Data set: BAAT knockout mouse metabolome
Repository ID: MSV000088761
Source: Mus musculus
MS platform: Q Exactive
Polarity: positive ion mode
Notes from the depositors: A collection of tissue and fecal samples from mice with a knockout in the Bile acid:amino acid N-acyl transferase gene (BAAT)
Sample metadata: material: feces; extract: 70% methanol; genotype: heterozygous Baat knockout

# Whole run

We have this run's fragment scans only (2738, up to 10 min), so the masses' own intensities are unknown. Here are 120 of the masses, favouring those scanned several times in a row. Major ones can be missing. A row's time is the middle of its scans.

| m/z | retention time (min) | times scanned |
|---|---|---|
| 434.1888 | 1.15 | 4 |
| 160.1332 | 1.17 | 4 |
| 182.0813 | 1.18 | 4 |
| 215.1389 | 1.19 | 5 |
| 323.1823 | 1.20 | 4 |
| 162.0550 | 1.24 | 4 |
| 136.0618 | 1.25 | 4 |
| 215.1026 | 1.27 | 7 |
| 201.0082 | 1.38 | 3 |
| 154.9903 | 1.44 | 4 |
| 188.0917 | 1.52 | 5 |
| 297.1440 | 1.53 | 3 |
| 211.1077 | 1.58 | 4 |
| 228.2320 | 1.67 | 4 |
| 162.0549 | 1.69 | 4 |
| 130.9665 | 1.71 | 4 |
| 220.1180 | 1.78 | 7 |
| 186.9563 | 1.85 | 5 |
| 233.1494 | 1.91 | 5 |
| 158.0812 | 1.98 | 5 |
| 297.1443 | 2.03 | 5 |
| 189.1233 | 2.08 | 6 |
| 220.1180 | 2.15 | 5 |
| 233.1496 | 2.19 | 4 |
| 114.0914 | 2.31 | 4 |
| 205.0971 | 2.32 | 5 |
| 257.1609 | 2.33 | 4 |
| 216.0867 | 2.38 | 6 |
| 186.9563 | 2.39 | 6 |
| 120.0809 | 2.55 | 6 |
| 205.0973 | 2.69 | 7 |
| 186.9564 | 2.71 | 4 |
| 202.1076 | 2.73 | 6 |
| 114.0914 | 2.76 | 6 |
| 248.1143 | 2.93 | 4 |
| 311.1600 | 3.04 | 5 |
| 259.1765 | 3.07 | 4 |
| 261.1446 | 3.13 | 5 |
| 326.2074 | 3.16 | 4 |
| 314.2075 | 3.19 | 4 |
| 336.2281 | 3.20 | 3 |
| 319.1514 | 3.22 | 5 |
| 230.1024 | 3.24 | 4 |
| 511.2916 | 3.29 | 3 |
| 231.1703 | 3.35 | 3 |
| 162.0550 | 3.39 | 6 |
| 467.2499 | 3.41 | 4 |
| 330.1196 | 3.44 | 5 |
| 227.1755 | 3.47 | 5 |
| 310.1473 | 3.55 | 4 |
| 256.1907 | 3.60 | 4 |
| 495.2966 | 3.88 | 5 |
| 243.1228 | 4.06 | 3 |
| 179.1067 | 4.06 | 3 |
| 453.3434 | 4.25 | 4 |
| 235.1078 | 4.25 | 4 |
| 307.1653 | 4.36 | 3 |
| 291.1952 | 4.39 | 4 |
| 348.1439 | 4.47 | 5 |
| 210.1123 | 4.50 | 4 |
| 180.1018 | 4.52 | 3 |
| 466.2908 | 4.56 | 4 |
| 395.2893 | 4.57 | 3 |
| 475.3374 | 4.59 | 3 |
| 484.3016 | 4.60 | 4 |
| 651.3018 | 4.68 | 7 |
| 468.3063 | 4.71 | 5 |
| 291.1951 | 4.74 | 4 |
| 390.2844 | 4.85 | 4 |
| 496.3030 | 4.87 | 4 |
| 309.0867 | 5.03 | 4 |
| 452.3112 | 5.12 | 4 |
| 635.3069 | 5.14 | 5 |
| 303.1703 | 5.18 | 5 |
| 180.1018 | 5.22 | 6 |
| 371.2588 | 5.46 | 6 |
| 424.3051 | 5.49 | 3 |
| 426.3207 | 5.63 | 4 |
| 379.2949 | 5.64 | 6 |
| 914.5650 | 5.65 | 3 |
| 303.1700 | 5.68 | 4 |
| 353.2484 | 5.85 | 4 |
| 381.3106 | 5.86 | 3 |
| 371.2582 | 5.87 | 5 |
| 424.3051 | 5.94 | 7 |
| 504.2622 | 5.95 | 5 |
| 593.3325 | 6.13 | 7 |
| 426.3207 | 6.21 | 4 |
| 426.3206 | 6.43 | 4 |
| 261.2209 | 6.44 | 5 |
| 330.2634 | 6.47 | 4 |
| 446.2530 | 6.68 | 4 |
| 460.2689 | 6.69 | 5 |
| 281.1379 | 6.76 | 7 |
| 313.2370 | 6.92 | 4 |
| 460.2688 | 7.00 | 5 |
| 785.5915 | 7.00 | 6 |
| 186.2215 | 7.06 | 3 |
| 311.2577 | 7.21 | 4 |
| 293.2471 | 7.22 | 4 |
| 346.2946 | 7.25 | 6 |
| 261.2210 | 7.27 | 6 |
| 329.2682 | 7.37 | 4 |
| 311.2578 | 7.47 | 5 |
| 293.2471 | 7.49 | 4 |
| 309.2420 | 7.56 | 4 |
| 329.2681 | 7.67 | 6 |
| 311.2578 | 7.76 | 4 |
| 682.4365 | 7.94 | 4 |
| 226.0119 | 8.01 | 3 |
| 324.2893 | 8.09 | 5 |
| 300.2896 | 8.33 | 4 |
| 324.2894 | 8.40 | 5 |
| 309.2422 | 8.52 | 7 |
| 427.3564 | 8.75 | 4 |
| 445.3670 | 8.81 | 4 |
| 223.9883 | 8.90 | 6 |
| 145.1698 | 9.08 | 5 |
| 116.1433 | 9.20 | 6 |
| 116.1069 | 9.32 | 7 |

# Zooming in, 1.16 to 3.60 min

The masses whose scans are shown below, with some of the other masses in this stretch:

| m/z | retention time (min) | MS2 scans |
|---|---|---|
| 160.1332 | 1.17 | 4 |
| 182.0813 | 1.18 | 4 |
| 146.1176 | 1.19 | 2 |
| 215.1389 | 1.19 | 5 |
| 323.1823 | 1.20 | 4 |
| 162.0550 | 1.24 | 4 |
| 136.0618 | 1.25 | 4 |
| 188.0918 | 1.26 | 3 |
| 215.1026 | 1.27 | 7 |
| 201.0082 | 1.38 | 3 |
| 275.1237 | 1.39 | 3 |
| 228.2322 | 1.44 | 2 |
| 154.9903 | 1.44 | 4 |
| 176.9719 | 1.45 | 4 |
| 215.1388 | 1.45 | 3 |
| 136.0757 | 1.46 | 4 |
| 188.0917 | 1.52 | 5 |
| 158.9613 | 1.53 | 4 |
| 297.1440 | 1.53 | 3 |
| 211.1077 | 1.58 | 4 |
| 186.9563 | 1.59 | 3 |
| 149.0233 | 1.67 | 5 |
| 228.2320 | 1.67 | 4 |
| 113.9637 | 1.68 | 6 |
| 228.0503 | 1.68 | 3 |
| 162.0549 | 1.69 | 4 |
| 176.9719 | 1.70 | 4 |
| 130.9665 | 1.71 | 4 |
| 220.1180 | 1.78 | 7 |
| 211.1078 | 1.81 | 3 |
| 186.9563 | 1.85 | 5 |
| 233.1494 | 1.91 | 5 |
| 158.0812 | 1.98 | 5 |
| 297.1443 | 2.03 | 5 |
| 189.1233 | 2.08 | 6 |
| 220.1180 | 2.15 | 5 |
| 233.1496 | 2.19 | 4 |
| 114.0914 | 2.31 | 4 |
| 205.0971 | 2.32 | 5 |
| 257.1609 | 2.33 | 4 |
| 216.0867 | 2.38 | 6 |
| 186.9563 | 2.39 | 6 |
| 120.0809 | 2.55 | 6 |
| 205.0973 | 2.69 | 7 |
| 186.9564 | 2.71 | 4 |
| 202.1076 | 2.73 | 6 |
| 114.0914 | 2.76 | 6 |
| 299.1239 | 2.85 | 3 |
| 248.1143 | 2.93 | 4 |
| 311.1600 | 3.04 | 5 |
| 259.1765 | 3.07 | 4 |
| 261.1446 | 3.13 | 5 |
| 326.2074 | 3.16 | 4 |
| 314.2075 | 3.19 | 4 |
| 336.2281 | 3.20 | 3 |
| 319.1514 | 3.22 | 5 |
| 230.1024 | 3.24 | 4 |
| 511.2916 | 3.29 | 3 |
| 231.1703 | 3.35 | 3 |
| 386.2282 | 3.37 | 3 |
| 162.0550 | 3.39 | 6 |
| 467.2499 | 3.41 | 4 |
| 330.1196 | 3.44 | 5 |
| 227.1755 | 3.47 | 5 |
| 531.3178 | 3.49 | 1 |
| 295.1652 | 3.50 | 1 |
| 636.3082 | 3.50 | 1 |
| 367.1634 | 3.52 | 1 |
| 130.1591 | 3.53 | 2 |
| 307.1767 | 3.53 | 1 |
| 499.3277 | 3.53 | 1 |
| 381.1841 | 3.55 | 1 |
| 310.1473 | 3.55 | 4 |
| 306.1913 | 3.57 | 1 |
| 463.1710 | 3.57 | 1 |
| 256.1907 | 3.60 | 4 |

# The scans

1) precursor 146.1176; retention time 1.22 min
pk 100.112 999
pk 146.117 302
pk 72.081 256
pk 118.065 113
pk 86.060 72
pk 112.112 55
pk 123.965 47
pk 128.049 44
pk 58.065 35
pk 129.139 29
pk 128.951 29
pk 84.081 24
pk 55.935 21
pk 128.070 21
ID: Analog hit: Pipecolic acid | O=C(O)C1CCCCN1 | [M+H]+ | delta +16.0313 | +CH4. So [M+H]+ of C7H15NO2. The formula is firmer than the structure.
Peak assignments: m/z 58.065 C3H8N+ (loss of C4H8O2); m/z 72.081 C4H10N+ (loss of C3H6O2); m/z 84.081 C5H10N+ (loss of C2H6O2); m/z 100.112 C6H14N+ (loss of CH2O2); m/z 146.117 C7H16NO2+ (precursor)

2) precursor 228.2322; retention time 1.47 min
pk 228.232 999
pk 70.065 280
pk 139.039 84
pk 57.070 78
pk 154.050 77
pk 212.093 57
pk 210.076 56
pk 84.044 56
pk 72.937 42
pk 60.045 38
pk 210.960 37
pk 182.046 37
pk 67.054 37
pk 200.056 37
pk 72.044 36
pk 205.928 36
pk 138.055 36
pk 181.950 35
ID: Likely formula C14H29NO ([M+H]+, ion C14H30NO+).

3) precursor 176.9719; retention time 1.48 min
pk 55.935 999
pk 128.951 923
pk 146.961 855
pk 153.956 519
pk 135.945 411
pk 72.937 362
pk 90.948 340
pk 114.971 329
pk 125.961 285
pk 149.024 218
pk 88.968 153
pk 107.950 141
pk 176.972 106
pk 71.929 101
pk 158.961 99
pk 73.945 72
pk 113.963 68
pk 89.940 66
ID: Likely inorganic or metal-containing ion.

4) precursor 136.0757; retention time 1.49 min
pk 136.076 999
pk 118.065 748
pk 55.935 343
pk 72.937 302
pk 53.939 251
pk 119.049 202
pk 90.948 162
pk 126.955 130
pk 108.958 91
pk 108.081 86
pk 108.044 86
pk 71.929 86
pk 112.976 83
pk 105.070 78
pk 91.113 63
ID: Ion formula C8H10NO+; adduct and structure open.

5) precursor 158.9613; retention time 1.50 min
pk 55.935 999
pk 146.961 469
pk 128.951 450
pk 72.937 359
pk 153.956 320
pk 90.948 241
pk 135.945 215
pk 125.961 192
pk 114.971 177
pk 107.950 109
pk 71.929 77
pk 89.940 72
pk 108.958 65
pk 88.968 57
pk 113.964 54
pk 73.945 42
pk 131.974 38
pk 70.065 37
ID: Likely salt cluster ion.

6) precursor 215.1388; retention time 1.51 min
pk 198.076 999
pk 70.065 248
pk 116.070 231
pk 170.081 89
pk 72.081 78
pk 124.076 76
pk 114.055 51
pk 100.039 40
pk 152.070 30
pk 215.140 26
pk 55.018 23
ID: Likely formula C10H18N2O3 ([M+H]+, ion C10H19N2O3+). Much of the strong signal is not assigned to this ion.

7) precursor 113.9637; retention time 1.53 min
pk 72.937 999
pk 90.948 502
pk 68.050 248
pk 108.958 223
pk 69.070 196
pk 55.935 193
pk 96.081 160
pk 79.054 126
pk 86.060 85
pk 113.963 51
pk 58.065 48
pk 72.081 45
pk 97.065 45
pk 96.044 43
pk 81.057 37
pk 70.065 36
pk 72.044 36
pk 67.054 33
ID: Likely iron adduct ion: FeC2H4NO+.

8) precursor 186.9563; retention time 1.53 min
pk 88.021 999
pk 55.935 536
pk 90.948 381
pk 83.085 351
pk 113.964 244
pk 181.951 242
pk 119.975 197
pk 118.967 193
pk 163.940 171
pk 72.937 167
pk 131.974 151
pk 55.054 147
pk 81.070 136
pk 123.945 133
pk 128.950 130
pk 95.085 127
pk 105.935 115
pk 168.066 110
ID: Likely inorganic or metal-containing ion.

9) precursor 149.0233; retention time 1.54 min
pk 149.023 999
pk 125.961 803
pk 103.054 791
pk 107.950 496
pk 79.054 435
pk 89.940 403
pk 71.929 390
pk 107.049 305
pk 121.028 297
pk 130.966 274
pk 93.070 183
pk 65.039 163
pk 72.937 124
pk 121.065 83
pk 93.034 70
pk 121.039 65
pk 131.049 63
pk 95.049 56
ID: Likely inorganic or metal-containing ion.

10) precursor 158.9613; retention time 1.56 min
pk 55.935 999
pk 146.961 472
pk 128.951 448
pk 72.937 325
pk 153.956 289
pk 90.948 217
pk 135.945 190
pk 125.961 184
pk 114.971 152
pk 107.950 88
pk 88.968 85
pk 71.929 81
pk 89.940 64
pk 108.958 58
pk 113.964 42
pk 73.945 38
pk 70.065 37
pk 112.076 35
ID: Likely salt cluster ion.

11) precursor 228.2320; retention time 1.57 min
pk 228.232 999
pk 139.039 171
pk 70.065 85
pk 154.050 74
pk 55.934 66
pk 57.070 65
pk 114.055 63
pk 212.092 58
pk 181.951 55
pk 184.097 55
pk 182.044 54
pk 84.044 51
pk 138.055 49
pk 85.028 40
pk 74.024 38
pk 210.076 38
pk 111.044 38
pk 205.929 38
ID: Likely formula C14H29NO ([M+H]+, ion C14H30NO+).

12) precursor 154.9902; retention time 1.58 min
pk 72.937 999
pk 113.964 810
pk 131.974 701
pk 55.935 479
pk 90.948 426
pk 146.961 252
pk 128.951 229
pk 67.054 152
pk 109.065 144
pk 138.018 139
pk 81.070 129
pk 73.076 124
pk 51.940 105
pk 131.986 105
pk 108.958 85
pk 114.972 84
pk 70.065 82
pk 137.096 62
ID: Likely inorganic or metal-containing ion.

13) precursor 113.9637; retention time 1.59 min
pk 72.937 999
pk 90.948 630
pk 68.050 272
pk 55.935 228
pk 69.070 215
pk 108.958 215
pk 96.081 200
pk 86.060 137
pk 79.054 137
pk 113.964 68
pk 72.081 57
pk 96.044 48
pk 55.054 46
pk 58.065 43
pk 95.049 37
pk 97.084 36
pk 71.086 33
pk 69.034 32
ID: Likely iron adduct ion: FeC2H4NO+.

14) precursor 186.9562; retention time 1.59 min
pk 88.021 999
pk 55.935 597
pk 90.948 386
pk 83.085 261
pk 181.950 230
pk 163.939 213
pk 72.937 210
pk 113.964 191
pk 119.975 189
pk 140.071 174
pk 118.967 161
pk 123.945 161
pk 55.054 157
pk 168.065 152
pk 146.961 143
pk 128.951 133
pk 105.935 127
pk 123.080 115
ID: Likely inorganic or metal-containing ion.

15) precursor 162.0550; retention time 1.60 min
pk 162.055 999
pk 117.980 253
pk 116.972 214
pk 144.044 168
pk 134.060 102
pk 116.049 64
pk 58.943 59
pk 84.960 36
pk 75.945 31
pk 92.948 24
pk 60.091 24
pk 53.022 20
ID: Likely formula C9H7NO2 ([M+H]+, ion C9H8NO2+).

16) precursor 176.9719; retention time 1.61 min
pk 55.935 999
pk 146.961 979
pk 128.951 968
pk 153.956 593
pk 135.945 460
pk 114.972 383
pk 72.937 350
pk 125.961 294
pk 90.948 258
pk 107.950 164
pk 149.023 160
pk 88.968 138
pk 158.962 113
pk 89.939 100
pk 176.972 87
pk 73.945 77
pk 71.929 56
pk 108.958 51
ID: Likely inorganic or metal-containing ion.

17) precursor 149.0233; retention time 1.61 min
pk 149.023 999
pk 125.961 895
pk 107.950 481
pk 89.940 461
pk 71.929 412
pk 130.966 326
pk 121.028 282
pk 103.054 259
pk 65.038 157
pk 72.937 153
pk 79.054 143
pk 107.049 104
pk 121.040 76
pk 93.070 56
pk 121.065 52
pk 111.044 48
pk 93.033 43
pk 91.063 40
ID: Likely inorganic or metal-containing ion.

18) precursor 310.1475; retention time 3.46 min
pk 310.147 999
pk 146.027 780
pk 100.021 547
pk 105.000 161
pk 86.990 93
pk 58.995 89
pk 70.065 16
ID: Tentative formulas, best first: C16H24NO3S+ 0.57. The first would be C16H23NO3S as [M+H]+. If C16H24NO3S+: peaks explained: 146.027 C5H8NO2S+, 105.000 C3H5O2S+, 100.021 C4H6NS+, 86.990 C3H3OS+, 58.995 C2H3S+.

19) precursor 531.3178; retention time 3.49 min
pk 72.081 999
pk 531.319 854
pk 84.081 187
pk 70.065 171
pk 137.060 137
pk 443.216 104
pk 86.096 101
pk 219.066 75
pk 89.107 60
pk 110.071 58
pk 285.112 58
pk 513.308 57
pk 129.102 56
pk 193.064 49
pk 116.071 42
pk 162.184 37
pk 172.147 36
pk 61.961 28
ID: Tentative composition C28H43N4O6+.
Peak assignments: m/z 70.065 C4H8N+; m/z 72.081 C4H10N+; m/z 84.081 C5H10N+; m/z 86.096 C5H12N+; m/z 89.107 C4H13N2+; m/z 110.071 C5H8N3+; m/z 116.071 C5H10NO2+; m/z 129.102 C6H13N2O+; m/z 137.060 C8H9O2+; m/z 193.064 C14H9O+; m/z 219.066 C13H7N4+; m/z 285.112 C17H17O4+; m/z 443.216 C24H31N2O6+ (loss of C4H12N2); m/z 513.308 C28H41N4O5+ (loss of H2O); m/z 531.319 C28H43N4O6+ (precursor)

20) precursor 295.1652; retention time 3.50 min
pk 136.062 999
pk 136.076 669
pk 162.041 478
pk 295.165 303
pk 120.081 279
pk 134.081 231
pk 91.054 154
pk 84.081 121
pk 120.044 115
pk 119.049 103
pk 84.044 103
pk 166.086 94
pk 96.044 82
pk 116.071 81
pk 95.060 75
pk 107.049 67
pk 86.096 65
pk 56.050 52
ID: Ion formula C15H23N2O4+; adduct and structure open.
Peak assignments: m/z 56.050 C3H6N+; m/z 84.044 C4H6NO+; m/z 84.081 C5H10N+; m/z 86.096 C5H12N+; m/z 91.054 C7H7+; m/z 95.060 C5H7N2+; m/z 96.044 C5H6NO+ (loss of C10H17NO3); m/z 107.049 C7H7O+ (loss of C8H16N2O3); m/z 116.071 C5H10NO2+ (loss of C10H13NO2); m/z 119.049 C8H7O+ (loss of C7H16N2O3); m/z 120.044 C7H6NO+ (loss of C8H17NO3); m/z 120.081 C8H10N+ (loss of C7H13NO4); m/z 134.081 C5H12NO3+ (loss of C10H11NO); m/z 136.076 C8H10NO+ (loss of C7H13NO3); m/z 166.086 C9H12NO2+ (loss of C6H11NO2); m/z 295.165 C15H23N2O4+ (precursor)

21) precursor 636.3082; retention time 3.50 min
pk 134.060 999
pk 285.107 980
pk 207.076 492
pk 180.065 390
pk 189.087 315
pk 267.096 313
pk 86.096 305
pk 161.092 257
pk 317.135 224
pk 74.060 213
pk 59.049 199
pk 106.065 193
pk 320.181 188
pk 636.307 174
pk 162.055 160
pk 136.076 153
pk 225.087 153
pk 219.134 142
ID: Low-mass fragments fit 161.092 C6H13N2O3+, 136.076 C8H10NO+, 106.065 C7H8N+, 86.096 C5H12N+, 74.060 C3H8NO+, 59.049 C3H7O+. Commonly read as 136.076 (tyrosine immonium), 86.096 (leucine or isoleucine immonium), though other structures fit.

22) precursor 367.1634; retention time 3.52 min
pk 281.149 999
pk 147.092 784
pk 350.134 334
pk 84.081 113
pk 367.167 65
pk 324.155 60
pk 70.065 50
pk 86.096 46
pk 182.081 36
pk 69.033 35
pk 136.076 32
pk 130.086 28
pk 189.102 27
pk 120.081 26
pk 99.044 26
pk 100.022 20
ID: Low-mass fragments fit 147.092 C9H11N2+, 84.081 C5H10N+, 70.065 C4H8N+.

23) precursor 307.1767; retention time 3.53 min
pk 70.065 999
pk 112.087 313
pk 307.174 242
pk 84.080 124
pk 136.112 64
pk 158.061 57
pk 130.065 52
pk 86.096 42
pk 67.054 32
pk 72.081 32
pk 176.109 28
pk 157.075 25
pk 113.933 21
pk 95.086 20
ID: Tentative formulas, best first: C15H23N4O3+ 0.60. The first would be C15H22N4O3 as [M+H]+. If C15H23N4O3+: fragment formulas: 158.061 C10H8NO+, 136.112 C9H14N+, 130.065 C9H8N+, 112.087 C5H10N3+, 86.096 C5H12N+, 84.080 C5H10N+, 70.065 C4H8N+.

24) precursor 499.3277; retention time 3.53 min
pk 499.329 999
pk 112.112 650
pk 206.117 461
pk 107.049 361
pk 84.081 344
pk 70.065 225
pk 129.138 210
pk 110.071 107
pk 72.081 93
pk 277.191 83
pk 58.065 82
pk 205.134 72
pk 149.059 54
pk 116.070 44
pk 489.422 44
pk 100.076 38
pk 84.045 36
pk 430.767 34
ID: [M+H]+ of C28H42N4O4; a weak lead is O=C(CCc1ccccc1O)NCCCNCCCCNCCCNC(=O)CCc1ccccc1O or something close to it.
Candidates for C28H42N4O4 [M+H]+, with the chance of each: O=C(CCc1ccccc1O)NCCCNCCCCNCCCNC(=O)CCc1ccccc1O: 0.17; NCCCNCCCCN(CCCNC(=O)CCc1ccc(O)cc1)C(=O)CCc1ccc(O)cc1 (in silico): 0.07; O=C(CCc1ccc(O)cc1)NCCCNCCCCNCCCNC(=O)CCc1ccc(O)cc1: 0.04; other: 0.72
Peak assignments: m/z 58.065 C3H8N+; m/z 70.065 C4H8N+; m/z 72.081 C4H10N+; m/z 84.045 C4H6NO+; m/z 84.081 C5H10N+; m/z 100.076 C5H10NO+; m/z 107.049 C7H7O+; m/z 110.071 C5H8N3+; m/z 112.112 C7H14N+; m/z 116.070 C5H10NO2+; m/z 129.138 C7H17N2+; m/z 149.059 C9H9O2+; m/z 206.117 C12H16NO2+; m/z 277.191 C16H25N2O2+; m/z 499.329 C28H43N4O4+ (precursor)

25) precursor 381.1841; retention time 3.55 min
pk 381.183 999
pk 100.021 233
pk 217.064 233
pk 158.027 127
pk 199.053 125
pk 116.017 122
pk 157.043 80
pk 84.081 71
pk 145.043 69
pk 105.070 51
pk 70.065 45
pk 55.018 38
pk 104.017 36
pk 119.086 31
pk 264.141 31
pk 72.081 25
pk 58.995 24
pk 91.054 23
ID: Tentative composition C18H26N3O6+. The selected precursor is its M+1 isotope peak.

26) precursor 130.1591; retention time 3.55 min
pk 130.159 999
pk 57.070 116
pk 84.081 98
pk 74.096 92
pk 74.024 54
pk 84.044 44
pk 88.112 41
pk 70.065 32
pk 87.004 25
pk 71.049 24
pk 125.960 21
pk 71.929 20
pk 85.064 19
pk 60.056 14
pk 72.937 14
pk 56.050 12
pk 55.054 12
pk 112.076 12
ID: Ion formula C8H20N+; adduct and structure open.

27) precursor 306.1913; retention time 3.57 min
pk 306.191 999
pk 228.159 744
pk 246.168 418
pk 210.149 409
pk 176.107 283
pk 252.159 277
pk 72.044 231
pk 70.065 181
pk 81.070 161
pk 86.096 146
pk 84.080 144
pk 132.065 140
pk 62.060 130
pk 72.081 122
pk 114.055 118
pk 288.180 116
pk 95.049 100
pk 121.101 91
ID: Likely formula C14H27NO6 ([M+H]+, ion C14H28NO6+).
Peak assignments: m/z 62.060 C2H8NO+; m/z 70.065 C4H8N+; m/z 72.044 C3H6NO+; m/z 72.081 C4H10N+; m/z 81.070 C6H9+; m/z 84.080 C5H10N+; m/z 86.096 C5H12N+; m/z 95.049 C6H7O+; m/z 114.055 C5H8NO2+ (loss of C9H20O4); m/z 121.101 C9H13+; m/z 132.065 C5H10NO3+ (loss of C9H18O3); m/z 176.107 C11H14NO+; m/z 210.149 C12H20NO2+; m/z 228.159 C12H22NO3+ (loss of C2H6O3); m/z 252.159 C14H22NO3+ (loss of 3 H2O); m/z 288.180 C14H26NO5+ (loss of H2O); m/z 306.191 C14H28NO6+ (precursor)

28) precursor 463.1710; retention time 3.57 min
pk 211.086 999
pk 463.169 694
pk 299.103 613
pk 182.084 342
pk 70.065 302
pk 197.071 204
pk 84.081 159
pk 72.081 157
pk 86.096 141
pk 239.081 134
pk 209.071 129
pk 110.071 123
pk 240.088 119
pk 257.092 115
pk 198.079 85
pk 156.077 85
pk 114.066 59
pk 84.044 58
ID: Low-mass fragments fit 156.077 C6H10N3O2+, 114.066 C4H8N3O+, 110.071 C5H8N3+, 86.096 C5H12N+, 84.081 C5H10N+, 84.044 C4H6NO+, 72.081 C4H10N+, 70.065 C4H8N+. Commonly read as 84.081 (lysine or pipecolate immonium), 70.065 (proline immonium), though other structures fit.

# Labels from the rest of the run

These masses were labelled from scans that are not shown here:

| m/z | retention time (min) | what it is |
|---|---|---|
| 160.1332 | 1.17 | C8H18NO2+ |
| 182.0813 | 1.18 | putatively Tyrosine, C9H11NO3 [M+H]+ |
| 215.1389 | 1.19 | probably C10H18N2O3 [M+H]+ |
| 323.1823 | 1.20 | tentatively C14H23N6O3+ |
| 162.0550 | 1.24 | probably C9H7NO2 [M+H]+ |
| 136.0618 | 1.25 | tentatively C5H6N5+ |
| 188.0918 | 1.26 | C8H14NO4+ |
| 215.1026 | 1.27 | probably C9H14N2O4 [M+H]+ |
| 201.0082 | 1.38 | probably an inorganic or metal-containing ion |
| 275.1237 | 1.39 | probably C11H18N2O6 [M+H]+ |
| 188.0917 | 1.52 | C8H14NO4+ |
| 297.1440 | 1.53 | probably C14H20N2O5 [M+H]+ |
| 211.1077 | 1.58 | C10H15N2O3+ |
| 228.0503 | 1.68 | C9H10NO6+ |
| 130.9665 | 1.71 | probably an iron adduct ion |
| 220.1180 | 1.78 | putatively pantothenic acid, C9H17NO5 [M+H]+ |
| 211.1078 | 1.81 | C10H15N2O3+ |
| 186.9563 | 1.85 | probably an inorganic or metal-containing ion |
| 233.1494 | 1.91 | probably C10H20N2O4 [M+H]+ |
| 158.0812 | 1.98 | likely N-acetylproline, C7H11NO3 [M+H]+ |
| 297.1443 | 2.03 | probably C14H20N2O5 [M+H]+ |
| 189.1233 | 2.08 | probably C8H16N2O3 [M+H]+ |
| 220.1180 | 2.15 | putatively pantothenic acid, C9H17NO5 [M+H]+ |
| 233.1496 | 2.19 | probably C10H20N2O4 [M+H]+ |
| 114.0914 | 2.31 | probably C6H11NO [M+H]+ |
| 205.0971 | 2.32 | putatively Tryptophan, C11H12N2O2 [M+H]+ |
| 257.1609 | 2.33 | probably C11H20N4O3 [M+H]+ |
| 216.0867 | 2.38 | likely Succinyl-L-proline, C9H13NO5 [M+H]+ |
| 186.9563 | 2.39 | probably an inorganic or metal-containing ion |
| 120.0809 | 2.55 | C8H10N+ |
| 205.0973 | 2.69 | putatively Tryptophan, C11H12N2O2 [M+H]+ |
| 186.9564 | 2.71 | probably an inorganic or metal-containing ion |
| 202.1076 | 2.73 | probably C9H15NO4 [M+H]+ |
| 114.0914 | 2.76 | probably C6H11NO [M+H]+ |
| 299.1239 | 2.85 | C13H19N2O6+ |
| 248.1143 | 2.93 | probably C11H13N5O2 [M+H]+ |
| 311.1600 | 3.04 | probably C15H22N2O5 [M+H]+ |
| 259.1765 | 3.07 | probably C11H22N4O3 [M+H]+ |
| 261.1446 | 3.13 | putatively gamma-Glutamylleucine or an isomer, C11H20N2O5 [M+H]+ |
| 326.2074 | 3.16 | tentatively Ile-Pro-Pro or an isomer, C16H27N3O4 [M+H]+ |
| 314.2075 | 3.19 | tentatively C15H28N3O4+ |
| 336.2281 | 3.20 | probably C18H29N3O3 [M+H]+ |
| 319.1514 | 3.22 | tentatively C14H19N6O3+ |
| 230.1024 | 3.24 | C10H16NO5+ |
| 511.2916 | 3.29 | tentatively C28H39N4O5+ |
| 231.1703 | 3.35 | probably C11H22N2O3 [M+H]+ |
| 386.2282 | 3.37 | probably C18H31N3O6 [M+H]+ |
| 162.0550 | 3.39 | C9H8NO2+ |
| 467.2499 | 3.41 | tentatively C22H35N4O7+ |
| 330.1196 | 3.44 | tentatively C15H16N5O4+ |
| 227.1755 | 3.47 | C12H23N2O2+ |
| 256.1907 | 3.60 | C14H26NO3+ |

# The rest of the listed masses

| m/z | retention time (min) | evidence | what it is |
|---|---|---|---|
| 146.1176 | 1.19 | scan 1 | probably C7H15NO2 [M+H]+ |
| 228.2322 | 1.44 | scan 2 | probably C14H29NO [M+H]+ |
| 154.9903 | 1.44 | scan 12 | probably an inorganic or metal-containing ion |
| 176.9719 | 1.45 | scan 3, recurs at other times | probably an inorganic or metal-containing ion (perhaps background, or a peak's tail) |
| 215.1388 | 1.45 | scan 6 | probably C10H18N2O3 [M+H]+ (the spectrum may be mixed) |
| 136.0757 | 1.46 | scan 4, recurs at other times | probably C8H10NO+ (perhaps background, or a peak's tail) |
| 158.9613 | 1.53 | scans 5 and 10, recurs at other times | probably a salt cluster ion (perhaps background, or a peak's tail) |
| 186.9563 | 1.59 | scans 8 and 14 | probably an inorganic or metal-containing ion |
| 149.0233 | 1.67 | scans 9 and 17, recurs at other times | probably an inorganic or metal-containing ion (perhaps background, or a peak's tail) |
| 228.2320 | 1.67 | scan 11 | probably C14H29NO [M+H]+ |
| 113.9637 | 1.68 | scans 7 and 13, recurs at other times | probably an iron adduct ion (perhaps background, or a peak's tail) |
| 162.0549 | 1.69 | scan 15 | probably C9H7NO2 [M+H]+ |
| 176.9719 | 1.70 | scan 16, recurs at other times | probably an inorganic or metal-containing ion (perhaps background, or a peak's tail) |
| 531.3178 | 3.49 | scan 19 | tentatively C28H43N4O6+ |
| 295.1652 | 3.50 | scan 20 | C15H23N2O4+ |
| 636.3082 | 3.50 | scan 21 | unknown |
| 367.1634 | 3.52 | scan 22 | unknown |
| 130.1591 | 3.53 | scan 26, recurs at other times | probably C8H20N+ (perhaps background, or a peak's tail) |
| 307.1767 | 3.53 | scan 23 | unknown |
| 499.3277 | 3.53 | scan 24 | tentatively O=C(CCc1ccccc1O)NCCCNCCCCNCCCNC(=O)CCc1ccccc1O or an isomer, C28H42N4O4 [M+H]+ |
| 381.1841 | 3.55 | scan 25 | perhaps an isotope peak of C18H26N3O6+ |
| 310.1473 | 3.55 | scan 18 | unknown |
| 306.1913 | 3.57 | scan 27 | probably C14H27NO6 [M+H]+ |
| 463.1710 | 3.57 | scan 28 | unknown |